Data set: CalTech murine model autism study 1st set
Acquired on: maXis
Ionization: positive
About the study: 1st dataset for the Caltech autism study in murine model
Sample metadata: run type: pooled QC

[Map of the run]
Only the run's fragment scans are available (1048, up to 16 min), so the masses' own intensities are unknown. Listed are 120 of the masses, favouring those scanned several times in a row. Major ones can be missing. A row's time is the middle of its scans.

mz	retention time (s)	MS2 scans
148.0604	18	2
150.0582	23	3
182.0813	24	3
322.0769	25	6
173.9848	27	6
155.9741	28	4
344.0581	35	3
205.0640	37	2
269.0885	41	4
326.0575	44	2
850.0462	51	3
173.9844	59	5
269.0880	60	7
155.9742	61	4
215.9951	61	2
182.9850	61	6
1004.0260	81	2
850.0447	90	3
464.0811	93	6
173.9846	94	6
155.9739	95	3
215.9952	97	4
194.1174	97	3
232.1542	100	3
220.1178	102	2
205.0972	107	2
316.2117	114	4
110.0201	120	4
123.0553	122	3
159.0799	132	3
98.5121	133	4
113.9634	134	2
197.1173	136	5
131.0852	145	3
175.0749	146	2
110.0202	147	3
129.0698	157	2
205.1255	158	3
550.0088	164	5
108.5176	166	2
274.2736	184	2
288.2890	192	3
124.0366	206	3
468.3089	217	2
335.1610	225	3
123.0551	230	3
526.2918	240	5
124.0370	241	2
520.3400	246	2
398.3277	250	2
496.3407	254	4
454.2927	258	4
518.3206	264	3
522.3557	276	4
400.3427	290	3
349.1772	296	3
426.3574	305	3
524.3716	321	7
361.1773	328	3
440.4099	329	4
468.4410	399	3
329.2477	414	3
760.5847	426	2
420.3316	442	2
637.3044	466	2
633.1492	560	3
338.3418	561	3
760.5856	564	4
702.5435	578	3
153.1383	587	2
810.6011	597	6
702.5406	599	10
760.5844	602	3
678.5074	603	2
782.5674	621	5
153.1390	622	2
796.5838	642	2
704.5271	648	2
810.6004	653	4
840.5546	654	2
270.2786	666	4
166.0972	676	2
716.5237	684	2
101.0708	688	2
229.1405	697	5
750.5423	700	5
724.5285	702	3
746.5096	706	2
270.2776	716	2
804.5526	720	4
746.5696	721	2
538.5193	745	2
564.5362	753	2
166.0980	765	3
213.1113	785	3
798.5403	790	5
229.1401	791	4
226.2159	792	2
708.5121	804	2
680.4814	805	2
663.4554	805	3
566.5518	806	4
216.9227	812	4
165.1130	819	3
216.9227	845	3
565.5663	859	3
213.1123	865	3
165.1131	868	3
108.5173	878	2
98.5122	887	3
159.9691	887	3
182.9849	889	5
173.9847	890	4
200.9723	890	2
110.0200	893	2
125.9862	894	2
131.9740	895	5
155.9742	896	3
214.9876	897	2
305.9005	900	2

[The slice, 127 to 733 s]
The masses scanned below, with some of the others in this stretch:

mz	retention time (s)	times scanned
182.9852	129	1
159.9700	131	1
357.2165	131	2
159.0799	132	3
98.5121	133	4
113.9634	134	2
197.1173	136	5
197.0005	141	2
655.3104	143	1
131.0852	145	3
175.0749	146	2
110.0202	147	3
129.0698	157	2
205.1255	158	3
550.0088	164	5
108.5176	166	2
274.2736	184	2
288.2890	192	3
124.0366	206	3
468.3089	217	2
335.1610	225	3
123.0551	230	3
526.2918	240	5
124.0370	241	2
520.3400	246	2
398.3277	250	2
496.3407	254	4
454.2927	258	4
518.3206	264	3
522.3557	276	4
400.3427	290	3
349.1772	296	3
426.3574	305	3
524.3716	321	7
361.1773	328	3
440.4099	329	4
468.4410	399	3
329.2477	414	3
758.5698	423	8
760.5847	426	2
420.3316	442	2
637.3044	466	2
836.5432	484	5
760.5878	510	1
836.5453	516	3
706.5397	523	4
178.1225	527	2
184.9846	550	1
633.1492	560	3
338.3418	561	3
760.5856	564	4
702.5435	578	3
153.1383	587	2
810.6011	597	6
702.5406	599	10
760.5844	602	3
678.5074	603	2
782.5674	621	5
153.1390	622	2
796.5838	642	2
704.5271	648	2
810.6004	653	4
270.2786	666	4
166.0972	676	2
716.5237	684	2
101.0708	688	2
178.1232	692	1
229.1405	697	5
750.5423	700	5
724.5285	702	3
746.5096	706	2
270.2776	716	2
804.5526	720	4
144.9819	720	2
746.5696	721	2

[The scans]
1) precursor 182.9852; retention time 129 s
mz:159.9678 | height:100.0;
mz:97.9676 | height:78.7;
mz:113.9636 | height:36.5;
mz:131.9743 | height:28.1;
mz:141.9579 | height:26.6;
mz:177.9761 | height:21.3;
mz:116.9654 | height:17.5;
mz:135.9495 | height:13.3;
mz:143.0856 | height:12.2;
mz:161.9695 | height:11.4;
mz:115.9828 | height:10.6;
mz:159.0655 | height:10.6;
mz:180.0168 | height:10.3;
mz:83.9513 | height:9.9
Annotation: Likely inorganic or metal-containing ion. Confidence 0.80.

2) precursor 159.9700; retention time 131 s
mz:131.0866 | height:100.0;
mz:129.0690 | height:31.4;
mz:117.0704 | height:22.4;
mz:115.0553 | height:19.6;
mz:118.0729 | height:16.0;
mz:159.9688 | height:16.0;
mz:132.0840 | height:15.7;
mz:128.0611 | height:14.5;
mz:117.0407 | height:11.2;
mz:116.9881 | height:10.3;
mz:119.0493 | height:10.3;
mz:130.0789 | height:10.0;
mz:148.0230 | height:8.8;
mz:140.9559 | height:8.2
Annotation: No confident formula. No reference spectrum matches.

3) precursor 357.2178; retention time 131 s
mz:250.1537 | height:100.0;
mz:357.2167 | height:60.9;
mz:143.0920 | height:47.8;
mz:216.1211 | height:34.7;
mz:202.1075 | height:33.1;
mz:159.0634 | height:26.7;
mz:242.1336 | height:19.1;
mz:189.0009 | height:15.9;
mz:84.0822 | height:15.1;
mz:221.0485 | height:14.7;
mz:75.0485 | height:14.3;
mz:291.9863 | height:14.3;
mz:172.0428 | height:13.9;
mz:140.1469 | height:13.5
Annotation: No confident formula. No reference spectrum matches.

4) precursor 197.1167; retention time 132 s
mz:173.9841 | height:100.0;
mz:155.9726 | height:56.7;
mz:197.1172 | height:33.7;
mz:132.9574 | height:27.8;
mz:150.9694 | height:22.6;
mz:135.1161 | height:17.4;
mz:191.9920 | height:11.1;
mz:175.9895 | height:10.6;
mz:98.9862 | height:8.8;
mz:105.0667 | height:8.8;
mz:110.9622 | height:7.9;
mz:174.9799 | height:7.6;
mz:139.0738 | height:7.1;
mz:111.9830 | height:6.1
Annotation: Ion formula C11H17O3+; adduct and structure open. Some main peaks are unassigned, so the spectrum may be mixed.

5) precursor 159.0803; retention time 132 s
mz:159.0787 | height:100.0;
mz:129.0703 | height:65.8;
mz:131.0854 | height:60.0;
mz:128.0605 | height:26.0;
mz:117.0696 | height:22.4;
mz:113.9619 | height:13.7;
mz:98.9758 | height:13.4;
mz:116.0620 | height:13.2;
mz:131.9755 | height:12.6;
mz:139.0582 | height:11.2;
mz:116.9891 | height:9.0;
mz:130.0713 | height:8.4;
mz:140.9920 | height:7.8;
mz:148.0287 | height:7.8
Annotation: Ion formula C11H11O+; adduct and structure open. This scan alone may not settle the call. Confidence 0.98.
Assigned peaks:
m/z 116.0620 C9H8+•
m/z 117.0696 C9H9+ (loss of C2H2O)
m/z 129.0703 C10H9+ (loss of CH2O)
m/z 131.0854 C10H11+ (loss of CO)
m/z 159.0787 C11H11O+ (precursor)

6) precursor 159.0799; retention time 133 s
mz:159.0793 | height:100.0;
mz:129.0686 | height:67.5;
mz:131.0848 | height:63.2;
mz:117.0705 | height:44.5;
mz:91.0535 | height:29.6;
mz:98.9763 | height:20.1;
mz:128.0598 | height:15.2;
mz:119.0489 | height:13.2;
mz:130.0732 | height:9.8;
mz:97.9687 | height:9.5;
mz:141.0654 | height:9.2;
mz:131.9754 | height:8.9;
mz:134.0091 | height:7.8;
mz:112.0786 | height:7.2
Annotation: Ion formula C11H11O+; adduct and structure open. This scan alone may not settle the call. Confidence 0.97.
Assigned peaks:
m/z 91.0535 C7H7+ (loss of C4H4O)
m/z 119.0489 C8H7O+ (loss of C3H4)
m/z 129.0686 C10H9+ (loss of CH2O)
m/z 131.0848 C10H11+ (loss of CO)
m/z 159.0793 C11H11O+ (precursor)

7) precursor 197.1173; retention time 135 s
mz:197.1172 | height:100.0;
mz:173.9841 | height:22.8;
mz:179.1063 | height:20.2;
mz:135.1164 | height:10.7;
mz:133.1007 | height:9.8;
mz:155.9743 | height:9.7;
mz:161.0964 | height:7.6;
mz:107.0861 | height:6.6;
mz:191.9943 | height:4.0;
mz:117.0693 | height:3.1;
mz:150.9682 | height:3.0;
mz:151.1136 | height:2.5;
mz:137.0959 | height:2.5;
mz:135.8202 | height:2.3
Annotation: Likely Loliolide, CC1(C)CC(O)CC2(C)OC(=O)C=C12 (C11H16O3, [M+H]+). Confidence 0.84.
Possible structures for C11H16O3 [M+H]+ (probability):
Loliolide, CC1(C)CC(O)CC2(C)OC(=O)C=C12: 0.84
something else: 0.16
Assigned peaks:
m/z 107.0861 C8H11+ (loss of C3H6O3)
m/z 117.0693 C9H9+
m/z 133.1007 C10H13+ (loss of CH2O2 + H2O)
m/z 135.1164 C10H15+ (loss of CH2O3)
m/z 137.0959 C9H13O+ (loss of C2H4O2)
m/z 161.0964 C11H13O+ (loss of 2 H2O)
m/z 179.1063 C11H15O2+ (loss of H2O)
m/z 197.1172 C11H17O3+ (precursor)

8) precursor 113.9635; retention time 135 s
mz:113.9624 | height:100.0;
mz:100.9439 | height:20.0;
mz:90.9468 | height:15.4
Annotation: Reads as iron adduct ion (FeC2H4NO+). This scan alone may not settle the call. Confidence 0.94.

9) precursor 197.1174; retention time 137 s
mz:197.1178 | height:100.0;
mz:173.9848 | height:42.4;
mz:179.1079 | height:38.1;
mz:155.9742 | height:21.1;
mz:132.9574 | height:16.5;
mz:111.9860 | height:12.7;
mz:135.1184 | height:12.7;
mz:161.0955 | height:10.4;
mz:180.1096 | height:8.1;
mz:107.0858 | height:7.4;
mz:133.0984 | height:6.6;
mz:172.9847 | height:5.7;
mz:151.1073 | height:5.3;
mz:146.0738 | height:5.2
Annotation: Ion formula C11H17O3+; adduct and structure open. This scan alone may not settle the call.

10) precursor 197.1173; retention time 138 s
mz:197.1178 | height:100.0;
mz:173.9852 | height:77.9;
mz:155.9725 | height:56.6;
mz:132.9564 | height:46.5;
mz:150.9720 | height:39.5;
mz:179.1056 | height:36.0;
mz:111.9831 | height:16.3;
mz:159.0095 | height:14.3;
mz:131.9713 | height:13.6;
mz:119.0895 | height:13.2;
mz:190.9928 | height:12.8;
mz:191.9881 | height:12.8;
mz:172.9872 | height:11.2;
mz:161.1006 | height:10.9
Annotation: Ion formula probably C11H17O3+. Some main peaks are unassigned, so the spectrum may be mixed.

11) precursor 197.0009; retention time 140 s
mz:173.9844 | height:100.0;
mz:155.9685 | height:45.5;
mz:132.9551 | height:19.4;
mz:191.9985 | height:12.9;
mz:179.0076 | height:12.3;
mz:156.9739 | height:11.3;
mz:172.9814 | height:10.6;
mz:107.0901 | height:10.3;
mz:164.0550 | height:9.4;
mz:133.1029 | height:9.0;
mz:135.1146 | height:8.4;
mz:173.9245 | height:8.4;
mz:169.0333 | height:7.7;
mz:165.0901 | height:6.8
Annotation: Likely inorganic or metal-containing ion. This scan alone may not settle the call. Confidence 0.78.

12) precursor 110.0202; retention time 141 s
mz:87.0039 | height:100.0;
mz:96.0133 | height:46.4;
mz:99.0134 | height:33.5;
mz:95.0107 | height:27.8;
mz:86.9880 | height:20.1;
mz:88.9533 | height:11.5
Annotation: Likely inorganic or metal-containing ion. This scan alone may not settle the call. Confidence 0.90.

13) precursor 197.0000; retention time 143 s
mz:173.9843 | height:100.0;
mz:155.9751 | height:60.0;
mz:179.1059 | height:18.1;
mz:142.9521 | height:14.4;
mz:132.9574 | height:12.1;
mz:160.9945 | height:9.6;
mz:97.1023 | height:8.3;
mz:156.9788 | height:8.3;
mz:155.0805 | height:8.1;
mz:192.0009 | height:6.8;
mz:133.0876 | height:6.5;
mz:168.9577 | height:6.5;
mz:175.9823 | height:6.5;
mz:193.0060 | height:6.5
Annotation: Likely inorganic or metal-containing ion. Confidence 0.80.

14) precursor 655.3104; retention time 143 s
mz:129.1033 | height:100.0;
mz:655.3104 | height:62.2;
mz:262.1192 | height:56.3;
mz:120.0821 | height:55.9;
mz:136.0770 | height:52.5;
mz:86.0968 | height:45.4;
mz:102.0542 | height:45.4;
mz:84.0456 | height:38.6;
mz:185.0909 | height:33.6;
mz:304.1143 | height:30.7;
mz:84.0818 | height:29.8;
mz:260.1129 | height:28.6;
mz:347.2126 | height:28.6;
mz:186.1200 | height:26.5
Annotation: No confident formula. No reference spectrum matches.

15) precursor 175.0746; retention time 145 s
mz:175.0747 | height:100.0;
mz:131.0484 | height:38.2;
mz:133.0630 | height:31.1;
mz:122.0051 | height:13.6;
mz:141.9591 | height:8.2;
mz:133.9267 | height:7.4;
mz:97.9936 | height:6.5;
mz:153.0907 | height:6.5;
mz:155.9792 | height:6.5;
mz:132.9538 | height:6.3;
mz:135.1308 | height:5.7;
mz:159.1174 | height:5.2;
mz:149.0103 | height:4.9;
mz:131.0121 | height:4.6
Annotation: Ion formula C11H11O2+; adduct and structure open. This scan alone may not settle the call.

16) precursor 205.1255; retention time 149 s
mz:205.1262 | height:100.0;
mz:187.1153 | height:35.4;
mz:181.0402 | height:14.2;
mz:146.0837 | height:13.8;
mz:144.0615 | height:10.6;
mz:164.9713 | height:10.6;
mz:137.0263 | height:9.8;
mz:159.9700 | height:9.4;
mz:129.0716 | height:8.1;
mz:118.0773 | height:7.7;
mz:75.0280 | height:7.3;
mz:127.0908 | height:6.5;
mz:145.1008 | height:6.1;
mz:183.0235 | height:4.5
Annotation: Losses from the precursor: H2O to 187.1153. No confident formula. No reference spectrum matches.

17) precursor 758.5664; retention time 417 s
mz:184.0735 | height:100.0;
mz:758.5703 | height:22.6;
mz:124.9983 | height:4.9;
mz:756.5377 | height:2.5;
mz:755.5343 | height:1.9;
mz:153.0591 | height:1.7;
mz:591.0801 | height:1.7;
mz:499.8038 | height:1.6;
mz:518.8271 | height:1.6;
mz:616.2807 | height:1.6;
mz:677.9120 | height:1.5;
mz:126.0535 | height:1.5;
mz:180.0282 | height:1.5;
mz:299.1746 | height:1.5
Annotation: Lipid: PC 34:2 (C42H80NO8P, [M+H]+). Only the total of carbons and double bonds is known.
Assigned peaks:
m/z 184.0735 C5H15NO4P+
m/z 758.5703 C42H81NO8P+ (precursor)

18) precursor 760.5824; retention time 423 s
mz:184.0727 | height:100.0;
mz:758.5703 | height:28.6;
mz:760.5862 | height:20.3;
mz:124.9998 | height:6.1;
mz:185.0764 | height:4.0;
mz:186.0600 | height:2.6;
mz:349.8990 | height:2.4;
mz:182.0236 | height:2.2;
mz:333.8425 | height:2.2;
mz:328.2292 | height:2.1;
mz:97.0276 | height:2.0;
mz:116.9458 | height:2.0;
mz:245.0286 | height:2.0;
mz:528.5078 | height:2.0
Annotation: Lipid: PC 34:1 (C42H82NO8P, [M+H]+).
Assigned peaks:
m/z 124.9998 C2H6O4P+
m/z 184.0727 C5H15NO4P+
m/z 760.5862 C42H83NO8P+ (precursor)

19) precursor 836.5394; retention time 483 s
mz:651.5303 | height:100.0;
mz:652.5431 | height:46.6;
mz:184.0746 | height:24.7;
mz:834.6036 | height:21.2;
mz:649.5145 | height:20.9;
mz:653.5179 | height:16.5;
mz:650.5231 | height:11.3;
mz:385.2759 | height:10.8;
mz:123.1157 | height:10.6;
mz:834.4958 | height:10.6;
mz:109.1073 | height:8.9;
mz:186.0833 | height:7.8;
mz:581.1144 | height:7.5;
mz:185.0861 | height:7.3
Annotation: [M+H]+ of PS 40:6, C46H78NO10P (rule-based lipid annotation).
Assigned peaks:
m/z 123.1157 C9H15+
m/z 385.2759 C28H35N+•
m/z 650.5231 C39H73NO4P+ (loss of C7H6O6)
m/z 652.5431 C39H75NO4P+ (loss of C7H4O6)

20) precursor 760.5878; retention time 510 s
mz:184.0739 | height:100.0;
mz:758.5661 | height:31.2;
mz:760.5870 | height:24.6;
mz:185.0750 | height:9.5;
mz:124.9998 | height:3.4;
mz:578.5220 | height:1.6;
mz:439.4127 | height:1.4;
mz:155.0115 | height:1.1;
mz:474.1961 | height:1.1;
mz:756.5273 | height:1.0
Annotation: Lipid: PC 34:1 (C42H82NO8P, [M+H]+).

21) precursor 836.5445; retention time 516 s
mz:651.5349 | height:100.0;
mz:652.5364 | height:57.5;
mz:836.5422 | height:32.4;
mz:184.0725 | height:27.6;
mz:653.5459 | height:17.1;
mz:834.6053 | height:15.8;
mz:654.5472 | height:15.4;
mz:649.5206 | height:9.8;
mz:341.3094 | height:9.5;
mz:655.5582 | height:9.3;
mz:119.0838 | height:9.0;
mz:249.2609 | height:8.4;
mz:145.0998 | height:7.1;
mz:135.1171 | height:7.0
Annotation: [M+H]+ of PS 40:6, C46H78NO10P (rule-based lipid annotation). Sum composition; the individual chains are not resolved.
Assigned peaks:
m/z 135.1171 C10H15+
m/z 145.0998 C11H13+
m/z 653.5459 C43H73O4+ (loss of C3H6NO6P)
m/z 836.5422 C46H79NO10P+ (precursor)

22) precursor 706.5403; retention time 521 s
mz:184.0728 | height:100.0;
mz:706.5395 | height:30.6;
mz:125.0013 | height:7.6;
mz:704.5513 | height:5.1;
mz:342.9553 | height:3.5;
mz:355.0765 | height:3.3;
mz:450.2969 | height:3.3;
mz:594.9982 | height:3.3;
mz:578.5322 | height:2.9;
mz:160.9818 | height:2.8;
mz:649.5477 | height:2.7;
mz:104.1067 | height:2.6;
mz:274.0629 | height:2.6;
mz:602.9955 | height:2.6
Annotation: PC 30:0, C38H76NO8P, [M+H]+; phosphatidylcholine by its class-specific fragments.
Assigned peaks:
m/z 184.0728 C5H15NO4P+
m/z 706.5395 C38H77NO8P+ (precursor)

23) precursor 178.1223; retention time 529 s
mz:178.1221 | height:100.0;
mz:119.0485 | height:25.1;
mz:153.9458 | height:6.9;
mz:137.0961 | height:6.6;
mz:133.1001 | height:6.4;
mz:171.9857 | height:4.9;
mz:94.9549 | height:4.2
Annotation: Ion formula C11H16NO+; adduct and structure open. Confidence 0.91.
Assigned peaks:
m/z 119.0485 C8H7O+ (loss of C3H9N)
m/z 133.1001 C10H13+ (loss of CH3NO)
m/z 137.0961 C9H13O+ (loss of C2H3N)
m/z 178.1221 C11H16NO+ (precursor)

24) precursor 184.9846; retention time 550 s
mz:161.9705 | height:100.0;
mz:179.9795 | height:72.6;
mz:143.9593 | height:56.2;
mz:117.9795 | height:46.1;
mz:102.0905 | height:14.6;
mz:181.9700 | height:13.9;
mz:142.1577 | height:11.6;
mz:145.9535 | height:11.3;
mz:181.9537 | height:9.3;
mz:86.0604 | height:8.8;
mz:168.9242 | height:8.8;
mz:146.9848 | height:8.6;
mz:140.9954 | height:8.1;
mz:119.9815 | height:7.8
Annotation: Likely inorganic or metal-containing ion. Confidence 0.80.

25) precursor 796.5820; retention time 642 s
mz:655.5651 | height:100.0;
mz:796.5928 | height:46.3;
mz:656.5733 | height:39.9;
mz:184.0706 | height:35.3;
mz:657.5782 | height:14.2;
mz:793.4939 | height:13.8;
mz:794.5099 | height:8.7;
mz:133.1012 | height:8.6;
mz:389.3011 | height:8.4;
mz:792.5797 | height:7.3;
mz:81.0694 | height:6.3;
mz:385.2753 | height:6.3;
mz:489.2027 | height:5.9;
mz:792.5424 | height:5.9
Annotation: Ion formula probably C45H83NO8P+. Confidence 0.88. Class: Glycerophospholipids.
Assigned peaks:
m/z 81.0694 C6H9+
m/z 133.1012 C10H13+
m/z 655.5651 C43H75O4+ (loss of C2H8NO4P)
m/z 656.5733 C39H79NO4P+ (loss of C6H4O4)

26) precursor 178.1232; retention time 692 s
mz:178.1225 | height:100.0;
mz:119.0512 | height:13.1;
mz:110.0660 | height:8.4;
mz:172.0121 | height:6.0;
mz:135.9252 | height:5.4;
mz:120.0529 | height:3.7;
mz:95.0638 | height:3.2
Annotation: Ion formula C11H16NO+; adduct and structure open. This scan alone may not settle the call.

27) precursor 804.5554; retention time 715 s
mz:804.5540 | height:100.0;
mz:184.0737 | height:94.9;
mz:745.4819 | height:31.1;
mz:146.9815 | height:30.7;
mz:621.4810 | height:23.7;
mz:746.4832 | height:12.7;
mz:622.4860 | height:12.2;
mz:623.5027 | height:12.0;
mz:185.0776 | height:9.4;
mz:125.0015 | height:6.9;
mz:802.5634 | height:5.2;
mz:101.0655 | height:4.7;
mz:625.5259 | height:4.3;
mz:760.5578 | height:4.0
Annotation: Probably PC 38:7, C46H78NO8P, as [M+H]+. Confidence 0.89.
Assigned peaks:
m/z 184.0737 C5H15NO4P+
m/z 621.4810 C34H70O7P+ (loss of C12H9NO)
m/z 623.5027 C41H67O4+ (loss of C5H12NO4P)
m/z 760.5578 C45H79NO6P+ (loss of CO2)
m/z 804.5540 C46H79NO8P+ (precursor)

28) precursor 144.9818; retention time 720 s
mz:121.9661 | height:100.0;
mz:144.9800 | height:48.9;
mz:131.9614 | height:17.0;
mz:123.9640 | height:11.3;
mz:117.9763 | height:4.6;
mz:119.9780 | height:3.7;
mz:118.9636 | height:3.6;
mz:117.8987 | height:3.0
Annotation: Likely inorganic or metal-containing ion. Confidence 0.80.

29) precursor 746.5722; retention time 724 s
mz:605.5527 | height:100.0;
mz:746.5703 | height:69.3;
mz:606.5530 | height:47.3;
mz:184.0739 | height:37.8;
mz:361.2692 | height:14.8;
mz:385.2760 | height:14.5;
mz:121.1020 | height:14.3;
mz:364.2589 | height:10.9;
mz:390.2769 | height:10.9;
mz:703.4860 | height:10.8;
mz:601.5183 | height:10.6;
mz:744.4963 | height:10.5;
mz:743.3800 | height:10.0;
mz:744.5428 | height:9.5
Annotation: Ion formula C41H81NO8P+; adduct and structure open. Confidence 0.95. Class: Glycerophospholipids.
Assigned peaks:
m/z 364.2589 C18H39NO4P+
m/z 385.2760 C28H35N+•
m/z 601.5183 C39H69O4+
m/z 746.5703 C41H81NO8P+ (precursor)

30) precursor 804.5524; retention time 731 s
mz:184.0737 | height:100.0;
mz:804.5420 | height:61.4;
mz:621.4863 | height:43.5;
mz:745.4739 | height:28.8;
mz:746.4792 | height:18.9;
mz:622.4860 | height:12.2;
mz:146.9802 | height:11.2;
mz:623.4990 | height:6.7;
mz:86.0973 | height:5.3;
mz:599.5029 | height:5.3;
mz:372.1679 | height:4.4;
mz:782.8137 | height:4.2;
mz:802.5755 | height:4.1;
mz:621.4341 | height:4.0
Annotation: Probably PC 38:7, C46H78NO8P, as [M+H]+. Confidence 0.90.
Assigned peaks:
m/z 184.0737 C5H15NO4P+
m/z 599.5029 C39H67O4+
m/z 745.4739 C43H70O8P+ (loss of C3H9N)
m/z 804.5420 C46H79NO8P+ (precursor)

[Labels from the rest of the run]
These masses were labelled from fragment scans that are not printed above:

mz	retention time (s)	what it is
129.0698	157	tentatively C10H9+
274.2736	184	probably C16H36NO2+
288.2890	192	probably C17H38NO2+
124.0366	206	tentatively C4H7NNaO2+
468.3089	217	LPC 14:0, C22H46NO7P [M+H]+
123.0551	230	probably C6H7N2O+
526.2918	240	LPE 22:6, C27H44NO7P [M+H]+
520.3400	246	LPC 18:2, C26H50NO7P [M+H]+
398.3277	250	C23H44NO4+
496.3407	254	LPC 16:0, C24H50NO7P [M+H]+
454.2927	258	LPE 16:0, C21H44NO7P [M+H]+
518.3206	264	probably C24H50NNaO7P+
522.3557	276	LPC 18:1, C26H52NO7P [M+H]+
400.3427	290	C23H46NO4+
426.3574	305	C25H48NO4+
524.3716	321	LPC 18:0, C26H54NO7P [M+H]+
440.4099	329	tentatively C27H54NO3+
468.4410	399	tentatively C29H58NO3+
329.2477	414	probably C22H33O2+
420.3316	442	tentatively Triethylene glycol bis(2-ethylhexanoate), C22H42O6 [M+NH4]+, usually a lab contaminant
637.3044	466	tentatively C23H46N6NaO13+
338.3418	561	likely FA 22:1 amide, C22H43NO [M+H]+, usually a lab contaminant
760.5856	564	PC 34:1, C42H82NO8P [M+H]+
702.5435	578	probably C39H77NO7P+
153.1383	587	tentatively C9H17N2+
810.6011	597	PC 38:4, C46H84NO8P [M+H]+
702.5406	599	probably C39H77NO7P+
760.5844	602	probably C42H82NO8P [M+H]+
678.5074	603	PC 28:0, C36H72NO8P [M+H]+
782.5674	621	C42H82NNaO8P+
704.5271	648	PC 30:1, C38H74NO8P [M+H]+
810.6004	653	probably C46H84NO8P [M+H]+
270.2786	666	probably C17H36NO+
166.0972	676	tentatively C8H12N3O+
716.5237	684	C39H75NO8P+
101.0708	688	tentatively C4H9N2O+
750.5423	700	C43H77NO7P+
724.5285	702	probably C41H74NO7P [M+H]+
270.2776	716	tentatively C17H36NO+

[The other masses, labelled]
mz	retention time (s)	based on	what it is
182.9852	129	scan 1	probably an inorganic or metal-containing ion
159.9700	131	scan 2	no label
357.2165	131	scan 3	no label
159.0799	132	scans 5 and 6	probably C11H11O+
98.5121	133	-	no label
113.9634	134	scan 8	probably an iron adduct ion
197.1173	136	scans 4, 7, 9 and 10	likely Loliolide, C11H16O3 [M+H]+
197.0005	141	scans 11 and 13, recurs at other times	probably an inorganic or metal-containing ion (perhaps background, or a peak's tail)
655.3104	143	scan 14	no label
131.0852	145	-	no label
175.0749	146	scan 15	probably C11H11O2+
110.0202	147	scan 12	probably an inorganic or metal-containing ion
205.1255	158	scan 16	no label
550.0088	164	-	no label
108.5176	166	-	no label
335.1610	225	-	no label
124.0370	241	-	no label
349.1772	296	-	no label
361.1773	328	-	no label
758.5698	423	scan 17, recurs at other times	PC 34:2, C42H80NO8P [M+H]+ (perhaps background, or a peak's tail)
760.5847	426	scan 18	PC 34:1, C42H82NO8P [M+H]+
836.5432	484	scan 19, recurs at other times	PS 40:6, C46H78NO10P [M+H]+ (perhaps background, or a peak's tail)
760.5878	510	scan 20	PC 34:1, C42H82NO8P [M+H]+
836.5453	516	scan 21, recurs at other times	PS 40:6, C46H78NO10P [M+H]+ (perhaps background, or a peak's tail)
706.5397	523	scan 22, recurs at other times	PC 30:0, C38H76NO8P [M+H]+ (perhaps background, or a peak's tail)
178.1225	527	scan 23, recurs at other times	C11H16NO+ (perhaps background, or a peak's tail)
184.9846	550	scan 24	probably an inorganic or metal-containing ion
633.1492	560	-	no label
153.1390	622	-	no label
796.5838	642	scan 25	tentatively C45H83NO8P+
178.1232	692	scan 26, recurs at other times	probably C11H16NO+ (perhaps background, or a peak's tail)
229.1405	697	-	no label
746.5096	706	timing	probably [M+Na]+ of the molecule that gives 724.5285 (C41H74NO7P)
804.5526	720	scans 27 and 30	likely PC 38:7, C46H78NO8P [M+H]+
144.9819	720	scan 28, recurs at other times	probably an inorganic or metal-containing ion (perhaps background, or a peak's tail)
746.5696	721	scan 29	C41H81NO8P+

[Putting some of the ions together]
- At 702 s, 2 masses probably come from one molecule, C41H74NO7P: 724.5285 [M+H]+ and 746.5096 [M+Na]+.